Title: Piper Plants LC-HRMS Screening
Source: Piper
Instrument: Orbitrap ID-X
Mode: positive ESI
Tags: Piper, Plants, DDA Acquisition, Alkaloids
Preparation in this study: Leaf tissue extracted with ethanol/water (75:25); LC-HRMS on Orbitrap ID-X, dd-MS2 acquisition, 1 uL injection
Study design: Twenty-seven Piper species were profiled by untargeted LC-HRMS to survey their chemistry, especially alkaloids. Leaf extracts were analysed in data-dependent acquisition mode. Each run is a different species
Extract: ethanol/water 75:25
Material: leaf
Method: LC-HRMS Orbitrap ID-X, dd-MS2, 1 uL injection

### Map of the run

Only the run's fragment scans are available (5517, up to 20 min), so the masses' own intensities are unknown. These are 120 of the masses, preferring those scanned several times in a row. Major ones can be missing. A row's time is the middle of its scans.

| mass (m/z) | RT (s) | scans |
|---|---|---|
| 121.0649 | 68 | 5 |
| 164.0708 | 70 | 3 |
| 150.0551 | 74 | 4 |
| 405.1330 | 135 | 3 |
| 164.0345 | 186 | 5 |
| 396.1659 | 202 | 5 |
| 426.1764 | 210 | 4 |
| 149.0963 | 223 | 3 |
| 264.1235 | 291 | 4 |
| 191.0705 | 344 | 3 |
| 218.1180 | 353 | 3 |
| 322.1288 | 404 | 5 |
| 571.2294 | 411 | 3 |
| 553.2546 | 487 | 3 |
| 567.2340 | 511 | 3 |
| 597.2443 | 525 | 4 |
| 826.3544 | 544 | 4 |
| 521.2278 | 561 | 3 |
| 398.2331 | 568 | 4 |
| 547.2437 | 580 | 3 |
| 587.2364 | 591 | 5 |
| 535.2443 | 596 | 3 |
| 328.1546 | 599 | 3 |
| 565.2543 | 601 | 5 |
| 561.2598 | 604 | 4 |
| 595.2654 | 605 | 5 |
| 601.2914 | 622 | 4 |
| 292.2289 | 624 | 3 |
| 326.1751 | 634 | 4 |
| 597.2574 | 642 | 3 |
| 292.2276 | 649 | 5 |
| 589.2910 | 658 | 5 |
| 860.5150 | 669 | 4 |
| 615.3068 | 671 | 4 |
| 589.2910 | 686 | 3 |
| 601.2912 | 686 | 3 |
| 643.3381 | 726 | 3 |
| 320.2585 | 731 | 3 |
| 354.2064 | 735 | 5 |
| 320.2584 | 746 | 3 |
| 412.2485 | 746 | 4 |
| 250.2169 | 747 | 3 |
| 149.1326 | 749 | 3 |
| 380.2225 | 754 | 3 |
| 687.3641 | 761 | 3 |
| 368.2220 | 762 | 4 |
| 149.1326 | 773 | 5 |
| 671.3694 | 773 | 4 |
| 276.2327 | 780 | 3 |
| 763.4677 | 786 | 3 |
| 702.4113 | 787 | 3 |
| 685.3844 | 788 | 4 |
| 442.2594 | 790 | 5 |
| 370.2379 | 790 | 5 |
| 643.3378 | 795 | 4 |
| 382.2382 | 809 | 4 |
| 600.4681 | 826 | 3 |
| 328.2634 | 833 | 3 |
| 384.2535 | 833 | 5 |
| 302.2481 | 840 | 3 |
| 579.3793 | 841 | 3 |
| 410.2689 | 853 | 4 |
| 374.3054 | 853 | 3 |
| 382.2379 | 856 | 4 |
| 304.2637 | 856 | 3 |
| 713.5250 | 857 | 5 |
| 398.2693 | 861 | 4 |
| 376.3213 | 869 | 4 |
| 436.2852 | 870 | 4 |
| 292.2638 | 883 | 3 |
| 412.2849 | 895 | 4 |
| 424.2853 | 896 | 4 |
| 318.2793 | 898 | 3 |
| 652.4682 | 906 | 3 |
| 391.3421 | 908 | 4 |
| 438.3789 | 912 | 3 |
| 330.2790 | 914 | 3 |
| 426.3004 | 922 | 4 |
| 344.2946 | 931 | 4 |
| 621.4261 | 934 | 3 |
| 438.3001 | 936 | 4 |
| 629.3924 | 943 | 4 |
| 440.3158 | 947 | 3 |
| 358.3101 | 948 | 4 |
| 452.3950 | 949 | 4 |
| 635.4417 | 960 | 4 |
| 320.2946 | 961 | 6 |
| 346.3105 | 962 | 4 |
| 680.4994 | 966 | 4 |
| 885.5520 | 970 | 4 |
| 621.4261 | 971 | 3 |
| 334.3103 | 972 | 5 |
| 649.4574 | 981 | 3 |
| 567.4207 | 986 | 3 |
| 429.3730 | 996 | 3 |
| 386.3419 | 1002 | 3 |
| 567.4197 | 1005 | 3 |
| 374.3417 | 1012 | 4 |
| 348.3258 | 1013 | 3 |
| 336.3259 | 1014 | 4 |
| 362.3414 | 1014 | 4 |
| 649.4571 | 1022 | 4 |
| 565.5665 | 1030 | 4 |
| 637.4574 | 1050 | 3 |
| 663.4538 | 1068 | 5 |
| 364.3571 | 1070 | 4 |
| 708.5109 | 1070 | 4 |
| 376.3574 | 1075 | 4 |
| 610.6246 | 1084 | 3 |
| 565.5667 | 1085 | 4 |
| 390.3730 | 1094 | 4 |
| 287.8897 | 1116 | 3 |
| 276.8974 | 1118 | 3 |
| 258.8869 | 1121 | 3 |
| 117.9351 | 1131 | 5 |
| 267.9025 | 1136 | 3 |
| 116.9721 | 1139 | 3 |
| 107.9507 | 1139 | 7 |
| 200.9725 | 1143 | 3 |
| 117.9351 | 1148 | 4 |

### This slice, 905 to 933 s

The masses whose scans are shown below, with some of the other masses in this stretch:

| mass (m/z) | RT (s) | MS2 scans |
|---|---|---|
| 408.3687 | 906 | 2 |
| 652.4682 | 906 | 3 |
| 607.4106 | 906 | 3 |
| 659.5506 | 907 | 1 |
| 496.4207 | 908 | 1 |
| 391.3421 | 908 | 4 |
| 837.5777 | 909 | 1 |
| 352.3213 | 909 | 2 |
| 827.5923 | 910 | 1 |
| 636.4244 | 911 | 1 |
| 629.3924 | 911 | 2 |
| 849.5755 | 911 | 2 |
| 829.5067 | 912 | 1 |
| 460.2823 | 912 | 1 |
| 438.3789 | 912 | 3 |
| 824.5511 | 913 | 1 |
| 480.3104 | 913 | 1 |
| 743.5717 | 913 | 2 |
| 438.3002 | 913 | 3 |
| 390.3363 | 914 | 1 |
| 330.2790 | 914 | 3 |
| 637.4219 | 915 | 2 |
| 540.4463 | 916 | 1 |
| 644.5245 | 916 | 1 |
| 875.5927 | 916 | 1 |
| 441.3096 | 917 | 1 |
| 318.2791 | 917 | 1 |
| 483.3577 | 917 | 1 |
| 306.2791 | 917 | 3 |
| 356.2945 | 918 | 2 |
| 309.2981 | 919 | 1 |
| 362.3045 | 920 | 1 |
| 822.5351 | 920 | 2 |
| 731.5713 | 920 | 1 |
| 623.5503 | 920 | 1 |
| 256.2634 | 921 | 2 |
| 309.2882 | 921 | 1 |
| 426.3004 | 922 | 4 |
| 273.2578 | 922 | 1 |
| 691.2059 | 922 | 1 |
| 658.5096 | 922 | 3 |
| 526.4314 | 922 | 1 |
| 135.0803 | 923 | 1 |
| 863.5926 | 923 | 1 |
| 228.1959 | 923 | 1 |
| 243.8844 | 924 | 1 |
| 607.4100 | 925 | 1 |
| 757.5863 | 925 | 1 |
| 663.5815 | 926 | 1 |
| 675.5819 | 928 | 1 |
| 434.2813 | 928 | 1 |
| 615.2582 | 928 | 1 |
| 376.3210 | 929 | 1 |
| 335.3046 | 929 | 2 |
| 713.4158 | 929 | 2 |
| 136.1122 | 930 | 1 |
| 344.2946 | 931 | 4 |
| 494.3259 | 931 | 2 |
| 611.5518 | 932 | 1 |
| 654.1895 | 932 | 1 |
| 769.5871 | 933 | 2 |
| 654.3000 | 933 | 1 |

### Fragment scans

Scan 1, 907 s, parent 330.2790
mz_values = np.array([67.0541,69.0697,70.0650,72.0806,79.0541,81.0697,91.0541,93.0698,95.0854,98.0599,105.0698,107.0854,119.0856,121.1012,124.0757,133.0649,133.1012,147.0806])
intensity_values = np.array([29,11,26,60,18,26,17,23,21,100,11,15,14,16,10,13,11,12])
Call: A weak lead: FA 18:4 amide of pyrrolidine, C22H35NO, [M+H]+.
Peak formulas, by exact mass: 147.0806 = C10H11O+; 133.1012 = C10H13+; 133.0649 = C9H9O+; 124.0757 = C7H10NO+; 121.1012 = C9H13+; 119.0856 = C9H11+; 107.0854 = C8H11+; 105.0698 = C8H9+; 98.0599 = C5H8NO+; 95.0854 = C7H11+; 93.0698 = C7H9+; 91.0541 = C7H7+; 81.0697 = C6H9+; 79.0541 = C6H7+; 72.0806 = C4H10N+; 70.0650 = C4H8N+; 69.0697 = C5H9+; 67.0541 = C5H7+

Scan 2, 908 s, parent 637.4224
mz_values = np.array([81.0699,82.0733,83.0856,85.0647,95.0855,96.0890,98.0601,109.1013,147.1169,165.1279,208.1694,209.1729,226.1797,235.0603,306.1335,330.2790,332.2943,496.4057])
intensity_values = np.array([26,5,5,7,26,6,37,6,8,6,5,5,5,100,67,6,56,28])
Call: Ion formula probably C38H57N2O6+.
Peak formulas, by exact mass: 496.4057 = C37H52+•; 332.2943 = C22H38NO+; 330.2790 = C22H36NO+; 306.1335 = C16H20NO5+; 235.0603 = C12H11O5+; 226.1797 = C13H24NO2+; 208.1694 = C13H22NO+; 165.1279 = C11H17O+; 147.1169 = C11H15+; 109.1013 = C8H13+; 98.0601 = C5H8NO+; 95.0855 = C7H11+; 85.0647 = C5H9O+; 83.0856 = C6H11+; 81.0699 = C6H9+

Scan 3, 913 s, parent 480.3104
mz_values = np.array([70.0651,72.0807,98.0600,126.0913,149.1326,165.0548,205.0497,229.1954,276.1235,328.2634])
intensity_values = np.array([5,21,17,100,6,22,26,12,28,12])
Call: Ion formula probably C30H42NO4+.
Peak formulas, by exact mass: 328.2634 = C22H34NO+; 276.1235 = C15H18NO4+; 229.1954 = C17H25+; 205.0497 = C11H9O4+; 165.0548 = C9H9O3+; 149.1326 = C11H17+; 126.0913 = C7H12NO+; 98.0600 = C5H8NO+; 72.0807 = C4H10N+; 70.0651 = C4H8N+

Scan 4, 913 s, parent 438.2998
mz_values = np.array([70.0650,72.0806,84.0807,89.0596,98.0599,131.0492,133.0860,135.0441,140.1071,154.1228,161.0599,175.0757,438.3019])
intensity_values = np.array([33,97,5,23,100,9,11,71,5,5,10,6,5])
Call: C28H40NO3+; most likely C28H39NO3 as [M+H]+. No structure assigned. Class: Benzodioxoles.
Peak formulas, by exact mass: 438.3019 = C28H40NO3+ precursor; 175.0757 = C11H11O2+; 161.0599 = C10H9O2+; 154.1228 = C9H16NO+; 140.1071 = C8H14NO+; 135.0441 = C8H7O2+; 131.0492 = C9H7O+; 98.0599 = C5H8NO+; 84.0807 = C5H10N+; 72.0806 = C4H10N+; 70.0650 = C4H8N+

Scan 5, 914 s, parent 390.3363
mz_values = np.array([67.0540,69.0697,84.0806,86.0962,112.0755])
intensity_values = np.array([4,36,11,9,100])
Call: C25H44NO2+; most likely C25H43NO2 as [M+H]+. No structure assigned.
Candidates for C25H43NO2 [M+H]+, with the chance of each: 19% CC(CCCC(C)(C)O)C1CCC2C(=CC(=O)N3CCCCC3)CCCC21C; 81% none of these
Peak formulas, by exact mass: 112.0755 = C6H10NO+; 86.0962 = C5H12N+; 84.0806 = C5H10N+; 69.0697 = C5H9+; 67.0540 = C5H7+

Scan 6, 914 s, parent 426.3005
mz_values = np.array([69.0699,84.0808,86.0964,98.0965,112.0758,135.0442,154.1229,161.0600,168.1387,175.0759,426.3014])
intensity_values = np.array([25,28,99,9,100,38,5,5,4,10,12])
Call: C27H40NO3+; most likely C27H39NO3 as [M+H]+. No structure assigned. Class: Benzodioxoles.
Candidates for C27H39NO3 [M+H]+, with the chance of each: 17% O=C(C=CCCCCCCCCCCC=Cc1ccc2c(c1)OCO2)N1CCCCC1 (in silico); 83% none of these
Peak formulas, by exact mass: 426.3014 = C27H40NO3+ precursor; 175.0759 = C11H11O2+; 168.1387 = C10H18NO+; 161.0600 = C10H9O2+; 154.1229 = C9H16NO+; 135.0442 = C8H7O2+; 112.0758 = C6H10NO+; 98.0965 = C6H12N+; 86.0964 = C5H12N+; 84.0808 = C5H10N+; 69.0699 = C5H9+

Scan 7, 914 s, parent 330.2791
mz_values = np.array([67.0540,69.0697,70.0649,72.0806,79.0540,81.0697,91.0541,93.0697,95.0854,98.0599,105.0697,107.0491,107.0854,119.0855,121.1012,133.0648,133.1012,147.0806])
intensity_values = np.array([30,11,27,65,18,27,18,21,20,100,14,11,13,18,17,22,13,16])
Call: The ion is C22H36NO+. Class: Pyrrolidines.
Peak formulas, by exact mass: 147.0806 = C10H11O+; 133.1012 = C10H13+; 133.0648 = C9H9O+; 121.1012 = C9H13+; 119.0855 = C9H11+; 107.0854 = C8H11+; 107.0491 = C7H7O+; 105.0697 = C8H9+; 98.0599 = C5H8NO+; 95.0854 = C7H11+; 93.0697 = C7H9+; 91.0541 = C7H7+; 81.0697 = C6H9+; 79.0540 = C6H7+; 72.0806 = C4H10N+; 70.0649 = C4H8N+; 69.0697 = C5H9+; 67.0540 = C5H7+

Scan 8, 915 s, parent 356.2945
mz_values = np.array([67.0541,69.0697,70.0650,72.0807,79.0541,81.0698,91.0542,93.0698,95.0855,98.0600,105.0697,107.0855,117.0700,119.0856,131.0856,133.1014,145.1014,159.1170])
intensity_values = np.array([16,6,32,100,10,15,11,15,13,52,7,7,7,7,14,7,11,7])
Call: A weak lead: FA 20:5 amide of pyrrolidine, C24H37NO, [M+H]+.
Peak formulas, by exact mass: 159.1170 = C12H15+; 145.1014 = C11H13+; 133.1014 = C10H13+; 131.0856 = C10H11+; 119.0856 = C9H11+; 117.0700 = C9H9+; 107.0855 = C8H11+; 105.0697 = C8H9+; 98.0600 = C5H8NO+; 95.0855 = C7H11+; 93.0698 = C7H9+; 91.0542 = C7H7+; 81.0698 = C6H9+; 79.0541 = C6H7+; 72.0807 = C4H10N+; 70.0650 = C4H8N+; 69.0697 = C5H9+; 67.0541 = C5H7+

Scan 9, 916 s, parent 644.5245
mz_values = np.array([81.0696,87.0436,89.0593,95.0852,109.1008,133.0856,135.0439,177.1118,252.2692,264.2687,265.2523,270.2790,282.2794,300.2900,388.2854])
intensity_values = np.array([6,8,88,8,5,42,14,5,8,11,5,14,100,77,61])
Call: Likely the lipid Cer 40:6;O4 (C40H69NO5, [M+H]+).
Peak formulas, by exact mass: 388.2854 = C24H38NO3+; 300.2900 = C18H38NO2+; 282.2794 = C18H36NO+; 270.2790 = C17H36NO+; 265.2523 = C18H33O+; 264.2687 = C18H34N+; 252.2692 = C17H34N+; 135.0439 = C8H7O2+; 109.1008 = C8H13+; 95.0852 = C7H11+; 87.0436 = C4H7O2+; 81.0696 = C6H9+

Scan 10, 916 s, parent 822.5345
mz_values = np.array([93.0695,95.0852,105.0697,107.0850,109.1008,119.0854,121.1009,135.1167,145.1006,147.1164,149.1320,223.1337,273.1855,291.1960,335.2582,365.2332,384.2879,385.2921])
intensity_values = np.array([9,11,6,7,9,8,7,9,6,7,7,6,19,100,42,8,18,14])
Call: C45H76NO12+; most likely C45H72O12 as [M+NH4]+. No structure assigned.
Peak formulas, by exact mass: 365.2332 = C21H33O5+; 335.2582 = C21H35O3+; 291.1960 = C18H27O3+; 273.1855 = C18H25O2+; 223.1337 = C13H19O3+; 149.1320 = C11H17+; 147.1164 = C11H15+; 145.1006 = C11H13+; 135.1167 = C10H15+; 121.1009 = C9H13+; 119.0854 = C9H11+; 109.1008 = C8H13+; 107.0850 = C8H11+; 105.0697 = C8H9+; 95.0852 = C7H11+; 93.0695 = C7H9+

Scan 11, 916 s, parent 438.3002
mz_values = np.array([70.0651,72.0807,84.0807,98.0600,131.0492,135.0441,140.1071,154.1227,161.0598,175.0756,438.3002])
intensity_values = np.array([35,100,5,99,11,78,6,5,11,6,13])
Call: The ion is C28H40NO3+. Class: Benzodioxoles.
Peak formulas, by exact mass: 438.3002 = C28H40NO3+ precursor; 175.0756 = C11H11O2+; 161.0598 = C10H9O2+; 154.1227 = C9H16NO+; 140.1071 = C8H14NO+; 135.0441 = C8H7O2+; 131.0492 = C9H7O+; 98.0600 = C5H8NO+; 84.0807 = C5H10N+; 72.0807 = C4H10N+; 70.0651 = C4H8N+

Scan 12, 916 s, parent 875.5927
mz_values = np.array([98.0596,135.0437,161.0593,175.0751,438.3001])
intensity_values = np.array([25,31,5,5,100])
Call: Appears at about the same time as scan 4, and the two masses fit one molecule, C28H39NO3, as [M+H]+ there and [2M+H]+ here. That would make the ion C56H79N2O6+.
Peak formulas, by exact mass: 438.3001 = C28H40NO3+; 175.0751 = C11H11O2+; 161.0593 = C10H9O2+; 135.0437 = C8H7O2+; 98.0596 = C5H8NO+

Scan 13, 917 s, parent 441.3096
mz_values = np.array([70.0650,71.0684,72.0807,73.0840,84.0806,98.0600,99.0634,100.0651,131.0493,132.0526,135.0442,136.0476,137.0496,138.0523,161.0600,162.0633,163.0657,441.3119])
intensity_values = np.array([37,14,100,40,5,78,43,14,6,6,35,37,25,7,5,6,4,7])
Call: By mass alone: 98.0600 C5H8NO+, 72.0807 C4H10N+, 70.0650 C4H8N+. Often a marker: 70.0650 (proline immonium); isomers are possible. No formula scored well. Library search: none.

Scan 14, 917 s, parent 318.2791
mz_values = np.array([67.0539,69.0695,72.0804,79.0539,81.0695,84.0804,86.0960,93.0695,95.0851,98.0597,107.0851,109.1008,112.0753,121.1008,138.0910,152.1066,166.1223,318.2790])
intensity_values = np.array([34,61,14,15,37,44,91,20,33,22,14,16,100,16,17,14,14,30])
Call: The ion is C21H36NO+. Class: Piperidines.
Peak formulas, by exact mass: 318.2790 = C21H36NO+ precursor; 166.1223 = C10H16NO+; 152.1066 = C9H14NO+; 138.0910 = C8H12NO+; 121.1008 = C9H13+; 112.0753 = C6H10NO+; 109.1008 = C8H13+; 107.0851 = C8H11+; 98.0597 = C5H8NO+; 95.0851 = C7H11+; 93.0695 = C7H9+; 86.0960 = C5H12N+; 84.0804 = C5H10N+; 81.0695 = C6H9+; 79.0539 = C6H7+; 72.0804 = C4H10N+; 69.0695 = C5H9+; 67.0539 = C5H7+

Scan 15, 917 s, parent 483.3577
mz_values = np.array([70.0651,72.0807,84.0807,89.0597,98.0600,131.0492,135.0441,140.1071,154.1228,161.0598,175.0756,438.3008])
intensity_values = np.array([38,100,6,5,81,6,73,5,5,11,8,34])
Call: Ion formula probably C30H47N2O3+.
Peak formulas, by exact mass: 438.3008 = C28H40NO3+ loss of C2H7N; 175.0756 = C11H11O2+; 161.0598 = C10H9O2+; 154.1228 = C9H16NO+; 140.1071 = C8H14NO+; 135.0441 = C8H7O2+; 131.0492 = C9H7O+; 98.0600 = C5H8NO+; 84.0807 = C5H10N+; 72.0807 = C4H10N+; 70.0651 = C4H8N+

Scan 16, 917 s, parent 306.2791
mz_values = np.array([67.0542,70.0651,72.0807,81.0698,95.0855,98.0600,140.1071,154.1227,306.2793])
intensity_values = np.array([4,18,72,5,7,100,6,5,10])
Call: The ion is C20H36NO+. Class: Pyrrolidines.
Peak formulas, by exact mass: 306.2793 = C20H36NO+ precursor; 154.1227 = C9H16NO+; 140.1071 = C8H14NO+; 98.0600 = C5H8NO+; 95.0855 = C7H11+; 81.0698 = C6H9+; 72.0807 = C4H10N+; 70.0651 = C4H8N+; 67.0542 = C5H7+

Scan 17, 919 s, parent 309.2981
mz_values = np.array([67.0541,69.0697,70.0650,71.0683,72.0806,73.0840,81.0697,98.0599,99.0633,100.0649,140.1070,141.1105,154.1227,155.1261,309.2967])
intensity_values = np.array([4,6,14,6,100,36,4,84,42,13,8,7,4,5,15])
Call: A weak lead: FA 16:1 amide of pyrrolidine, C20H37NO, [M+H]+. What was isolated is the M+1 isotope of that ion.

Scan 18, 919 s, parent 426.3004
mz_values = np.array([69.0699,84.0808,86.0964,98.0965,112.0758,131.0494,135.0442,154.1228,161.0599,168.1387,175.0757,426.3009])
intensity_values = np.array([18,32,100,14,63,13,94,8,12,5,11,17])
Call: Level 3: related to the [M+H]+ ion of Piperchabamide c, O=C(C=CC=CCCCCCCC=Cc1ccc2c(c1)OCO2)N1CCCCC1, with +C2H6 (+30.0470 Da). Ion C27H40NO3+, neutral C27H39NO3. The formula is firmer than the structure.
Peak formulas, by exact mass: 426.3009 = C27H40NO3+ precursor; 175.0757 = C11H11O2+; 168.1387 = C10H18NO+; 161.0599 = C10H9O2+; 135.0442 = C8H7O2+; 131.0494 = C9H7O+; 112.0758 = C6H10NO+; 98.0965 = C6H12N+; 86.0964 = C5H12N+; 84.0808 = C5H10N+; 69.0699 = C5H9+

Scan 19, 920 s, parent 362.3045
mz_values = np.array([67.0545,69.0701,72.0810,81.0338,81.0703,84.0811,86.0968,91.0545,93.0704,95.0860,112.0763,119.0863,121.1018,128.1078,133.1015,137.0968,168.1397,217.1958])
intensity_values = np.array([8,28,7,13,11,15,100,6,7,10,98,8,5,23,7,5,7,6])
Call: The ion is C23H40NO2+.
Peak formulas, by exact mass: 217.1958 = C16H25+; 137.0968 = C9H13O+; 133.1015 = C10H13+; 128.1078 = C7H14NO+; 121.1018 = C9H13+; 119.0863 = C9H11+; 112.0763 = C6H10NO+; 95.0860 = C7H11+; 93.0704 = C7H9+; 91.0545 = C7H7+; 86.0968 = C5H12N+; 84.0811 = C5H10N+; 81.0703 = C6H9+; 81.0338 = C5H5O+; 72.0810 = C4H10N+; 69.0701 = C5H9+; 67.0545 = C5H7+

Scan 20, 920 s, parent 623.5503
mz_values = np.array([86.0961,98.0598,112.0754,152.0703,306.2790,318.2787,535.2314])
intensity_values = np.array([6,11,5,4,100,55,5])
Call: By mass alone: 112.0754 C6H10NO+, 98.0598 C5H8NO+, 86.0961 C5H12N+. Formula candidates: C41H71N2O2+, score 0.47. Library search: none.

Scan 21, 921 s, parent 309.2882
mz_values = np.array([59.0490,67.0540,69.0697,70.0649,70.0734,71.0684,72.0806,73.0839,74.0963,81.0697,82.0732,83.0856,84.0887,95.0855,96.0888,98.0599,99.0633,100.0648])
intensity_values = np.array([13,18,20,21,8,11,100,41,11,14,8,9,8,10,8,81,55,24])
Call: By mass alone: 98.0599 C5H8NO+, 95.0855 C7H11+, 83.0856 C6H11+, 81.0697 C6H9+, 74.0963 C4H12N+, 72.0806 C4H10N+, 70.0649 C4H8N+, 69.0697 C5H9+, 67.0540 C5H7+, 59.0490 C3H7O+. Often a marker: 70.0649 (proline immonium); isomers are possible. No formula scored well. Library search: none.

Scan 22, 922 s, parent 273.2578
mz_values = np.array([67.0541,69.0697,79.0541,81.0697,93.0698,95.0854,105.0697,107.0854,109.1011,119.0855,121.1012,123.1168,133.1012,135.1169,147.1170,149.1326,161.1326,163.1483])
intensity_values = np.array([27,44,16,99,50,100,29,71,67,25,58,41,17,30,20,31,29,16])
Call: The ion is C20H33+.
Peak formulas, by exact mass: 163.1483 = C12H19+; 161.1326 = C12H17+; 149.1326 = C11H17+; 147.1170 = C11H15+; 135.1169 = C10H15+; 133.1012 = C10H13+; 123.1168 = C9H15+; 121.1012 = C9H13+; 119.0855 = C9H11+; 109.1011 = C8H13+; 107.0854 = C8H11+; 105.0697 = C8H9+; 95.0854 = C7H11+; 93.0698 = C7H9+; 81.0697 = C6H9+; 79.0541 = C6H7+; 69.0697 = C5H9+; 67.0541 = C5H7+

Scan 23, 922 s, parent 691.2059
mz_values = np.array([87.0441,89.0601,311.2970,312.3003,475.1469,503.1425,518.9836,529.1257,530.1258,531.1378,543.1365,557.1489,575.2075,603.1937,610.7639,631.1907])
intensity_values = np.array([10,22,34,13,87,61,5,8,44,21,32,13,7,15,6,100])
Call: By mass alone: 89.0601 C4H9O2+, 87.0441 C4H7O2+. Often a marker: 89.0601 (polyethylene glycol unit); isomers are possible. No formula scored well. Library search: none.

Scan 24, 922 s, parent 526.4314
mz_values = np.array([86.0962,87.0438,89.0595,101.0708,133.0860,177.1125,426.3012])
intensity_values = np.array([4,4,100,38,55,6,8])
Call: C27H60NO8+; most likely C27H56O8 as [M+NH4]+. No structure assigned. Class: Organooxygen compounds.
Candidates for C27H56O8 [M+NH4]+, with the chance of each: 19% CCCCCCCCCCCCCOCCOCCOCCOCCOCCOCCOCCO; 10% CCCCCCCCCCCC(C)OCCOCCOCCOCCOCCOCCOCCO (in silico); 71% none of these
Peak formulas, by exact mass: 87.0438 = C4H7O2+

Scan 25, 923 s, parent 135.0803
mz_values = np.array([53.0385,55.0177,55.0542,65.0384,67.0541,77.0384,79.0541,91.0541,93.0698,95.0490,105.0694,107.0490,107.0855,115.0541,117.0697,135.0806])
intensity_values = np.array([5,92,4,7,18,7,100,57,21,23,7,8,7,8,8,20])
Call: The ion is C9H11O+.
Peak formulas, by exact mass: 135.0806 = C9H11O+ precursor; 117.0697 = C9H9+ loss of H2O; 107.0855 = C8H11+ loss of CO; 107.0490 = C7H7O+ loss of C2H4; 105.0694 = C8H9+ loss of CH2O; 95.0490 = C6H7O+ loss of C3H4; 93.0698 = C7H9+ loss of C2H2O; 91.0541 = C7H7+ loss of C2H4O; 79.0541 = C6H7+ loss of C3H4O; 77.0384 = C6H5+ loss of C3H6O; 67.0541 = C5H7+ loss of C4H4O; 65.0384 = C5H5+ loss of C4H6O; 55.0542 = C4H7+ loss of C5H4O; 55.0177 = C3H3O+ loss of C6H8; 53.0385 = C4H5+ loss of C5H6O

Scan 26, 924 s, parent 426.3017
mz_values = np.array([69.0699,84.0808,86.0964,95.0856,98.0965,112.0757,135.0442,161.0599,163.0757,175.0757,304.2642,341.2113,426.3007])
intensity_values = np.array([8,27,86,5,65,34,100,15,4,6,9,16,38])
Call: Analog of Piperchabamide c (O=C(C=CC=CCCCCCCC=Cc1ccc2c(c1)OCO2)N1CCCCC1); mass difference +30.0470, +C2H6. So [M+H]+ of C27H39NO3. The scaffold is a hypothesis.
Peak formulas, by exact mass: 426.3007 = C27H40NO3+ precursor; 341.2113 = C22H29O3+ loss of C5H11N; 175.0757 = C11H11O2+; 161.0599 = C10H9O2+; 135.0442 = C8H7O2+; 112.0757 = C6H10NO+; 98.0965 = C6H12N+; 95.0856 = C7H11+; 86.0964 = C5H12N+; 84.0808 = C5H10N+; 69.0699 = C5H9+

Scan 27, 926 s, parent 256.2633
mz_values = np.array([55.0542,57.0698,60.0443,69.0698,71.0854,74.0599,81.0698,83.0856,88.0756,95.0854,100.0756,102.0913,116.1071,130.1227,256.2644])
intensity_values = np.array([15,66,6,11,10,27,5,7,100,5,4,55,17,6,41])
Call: C16H33NO, seen as [M+H]+. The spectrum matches Palmitamide, CCCCCCCCCCCCCCCC(N)=O (MSI level 2). The spectrum does not place double bonds or branches. Belongs to Lipids and lipid-like molecules / Fatty Acyls.
Peak formulas, by exact mass: 256.2644 = C16H34NO+ precursor; 130.1227 = C7H16NO+; 116.1071 = C6H14NO+; 102.0913 = C5H12NO+; 100.0756 = C5H10NO+; 95.0854 = C7H11+; 88.0756 = C4H10NO+; 83.0856 = C6H11+; 81.0698 = C6H9+; 74.0599 = C3H8NO+; 71.0854 = C5H11+; 69.0698 = C5H9+; 57.0698 = C4H9+; 55.0542 = C4H7+

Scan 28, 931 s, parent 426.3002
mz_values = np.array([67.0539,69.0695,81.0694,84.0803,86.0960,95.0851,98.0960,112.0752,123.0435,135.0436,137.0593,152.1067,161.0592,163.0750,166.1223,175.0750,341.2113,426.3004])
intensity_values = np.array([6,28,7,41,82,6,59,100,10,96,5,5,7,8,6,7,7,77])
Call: C27H40NO3+; most likely C27H39NO3 as [M+H]+. No structure assigned. Class: Benzodioxoles.
Candidates for C27H39NO3 [M+H]+, with the chance of each: 17% O=C(C=CCCCCCCCCCCC=Cc1ccc2c(c1)OCO2)N1CCCCC1 (in silico); 83% none of these
Peak formulas, by exact mass: 426.3004 = C27H40NO3+ precursor; 341.2113 = C22H29O3+ loss of C5H11N; 175.0750 = C11H11O2+; 166.1223 = C10H16NO+; 163.0750 = C10H11O2+; 161.0592 = C10H9O2+; 152.1067 = C9H14NO+; 137.0593 = C8H9O2+; 135.0436 = C8H7O2+; 123.0435 = C7H7O2+; 112.0752 = C6H10NO+; 98.0960 = C6H12N+; 95.0851 = C7H11+; 86.0960 = C5H12N+; 84.0803 = C5H10N+; 81.0694 = C6H9+; 69.0695 = C5H9+; 67.0539 = C5H7+

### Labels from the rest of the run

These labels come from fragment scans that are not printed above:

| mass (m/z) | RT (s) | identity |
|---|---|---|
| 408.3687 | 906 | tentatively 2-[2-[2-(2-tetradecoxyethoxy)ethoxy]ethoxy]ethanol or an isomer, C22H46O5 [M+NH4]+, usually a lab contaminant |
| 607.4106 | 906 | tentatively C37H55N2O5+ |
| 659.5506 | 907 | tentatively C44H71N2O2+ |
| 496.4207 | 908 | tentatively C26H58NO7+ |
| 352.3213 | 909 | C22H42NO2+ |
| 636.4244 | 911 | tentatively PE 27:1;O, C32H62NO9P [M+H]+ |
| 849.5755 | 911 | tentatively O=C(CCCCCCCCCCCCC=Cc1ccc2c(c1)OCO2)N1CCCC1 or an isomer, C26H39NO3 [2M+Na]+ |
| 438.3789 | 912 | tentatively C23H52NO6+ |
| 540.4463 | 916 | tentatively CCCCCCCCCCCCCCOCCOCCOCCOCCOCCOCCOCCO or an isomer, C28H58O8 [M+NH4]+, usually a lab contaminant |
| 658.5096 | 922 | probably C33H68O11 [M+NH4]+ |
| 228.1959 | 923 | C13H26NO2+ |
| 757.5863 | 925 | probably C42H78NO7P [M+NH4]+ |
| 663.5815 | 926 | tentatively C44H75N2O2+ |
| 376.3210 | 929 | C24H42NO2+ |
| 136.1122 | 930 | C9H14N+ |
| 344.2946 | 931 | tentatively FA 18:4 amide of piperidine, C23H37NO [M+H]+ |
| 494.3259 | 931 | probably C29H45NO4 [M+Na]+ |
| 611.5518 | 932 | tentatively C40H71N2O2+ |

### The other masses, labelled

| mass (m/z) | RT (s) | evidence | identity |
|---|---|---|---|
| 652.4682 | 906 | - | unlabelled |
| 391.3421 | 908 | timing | probably [M+H]+ of the molecule that gives 408.3687 (C22H46O5), usually a lab contaminant |
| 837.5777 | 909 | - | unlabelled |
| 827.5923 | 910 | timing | probably [2M+H]+ of the molecule that gives 849.5755 (tentatively O=C(CCCCCCCCCCCCC=Cc1ccc2c(c1)OCO2)N1CCCC1 or an isomer) |
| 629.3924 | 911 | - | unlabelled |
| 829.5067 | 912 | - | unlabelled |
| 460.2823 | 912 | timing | probably [M+Na]+ of the molecule that gives 438.3002 (C28H39NO3) |
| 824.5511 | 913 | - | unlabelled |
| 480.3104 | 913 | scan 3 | tentatively C30H42NO4+ |
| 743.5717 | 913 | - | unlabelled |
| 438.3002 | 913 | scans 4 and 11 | probably C28H39NO3 [M+H]+ |
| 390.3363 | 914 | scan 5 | probably C25H43NO2 [M+H]+ |
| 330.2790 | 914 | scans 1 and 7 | tentatively FA 18:4 amide of pyrrolidine, C22H35NO [M+H]+ |
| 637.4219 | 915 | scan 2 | tentatively C38H57N2O6+ |
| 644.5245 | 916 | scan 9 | likely Cer 40:6;O4, C40H69NO5 [M+H]+ |
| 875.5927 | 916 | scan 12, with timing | probably [2M+H]+ of the molecule that gives 438.3002 (C28H39NO3) |
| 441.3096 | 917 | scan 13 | unlabelled |
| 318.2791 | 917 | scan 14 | C21H36NO+ |
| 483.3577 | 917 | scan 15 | tentatively C30H47N2O3+ |
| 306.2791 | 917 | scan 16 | C20H36NO+ |
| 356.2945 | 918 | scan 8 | tentatively FA 20:5 amide of pyrrolidine, C24H37NO [M+H]+ |
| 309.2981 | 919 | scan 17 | perhaps an isotope peak of C20H38NO+ |
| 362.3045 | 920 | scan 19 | C23H40NO2+ |
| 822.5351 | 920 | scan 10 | probably C45H72O12 [M+NH4]+ |
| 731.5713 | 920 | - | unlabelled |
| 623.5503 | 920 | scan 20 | unlabelled |
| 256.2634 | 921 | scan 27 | putatively Palmitamide or an isomer, C16H33NO [M+H]+, usually a lab contaminant |
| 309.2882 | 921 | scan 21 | unlabelled |
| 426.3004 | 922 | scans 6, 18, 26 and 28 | probably C27H39NO3 [M+H]+ |
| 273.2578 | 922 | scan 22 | C20H33+ |
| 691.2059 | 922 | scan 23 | unlabelled |
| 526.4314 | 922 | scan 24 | probably C27H56O8 [M+NH4]+ |
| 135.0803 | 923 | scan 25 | C9H11O+ |
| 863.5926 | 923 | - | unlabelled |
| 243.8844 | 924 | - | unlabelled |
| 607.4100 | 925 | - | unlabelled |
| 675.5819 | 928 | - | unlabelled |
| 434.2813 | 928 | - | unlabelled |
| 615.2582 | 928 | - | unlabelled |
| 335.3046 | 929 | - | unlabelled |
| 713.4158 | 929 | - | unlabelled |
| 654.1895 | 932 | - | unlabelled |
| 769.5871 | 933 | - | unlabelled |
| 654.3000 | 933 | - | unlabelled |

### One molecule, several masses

- At 906 s, 2 masses probably come from one molecule, tentatively 2-[2-[2-(2-tetradecoxyethoxy)ethoxy]ethoxy]ethanol or an isomer (C22H46O5), usually a lab contaminant: 408.3687 [M+NH4]+ and 391.3421 [M+H]+.
- At 911 s, 2 masses probably come from one molecule, tentatively O=C(CCCCCCCCCCCCC=Cc1ccc2c(c1)OCO2)N1CCCC1 or an isomer (C26H39NO3): 849.5755 [2M+Na]+ and 827.5923 [2M+H]+.
- At 913 s, 3 masses probably come from one molecule, C28H39NO3: 438.3002 [M+H]+, 460.2823 [M+Na]+ and 875.5927 [2M+H]+.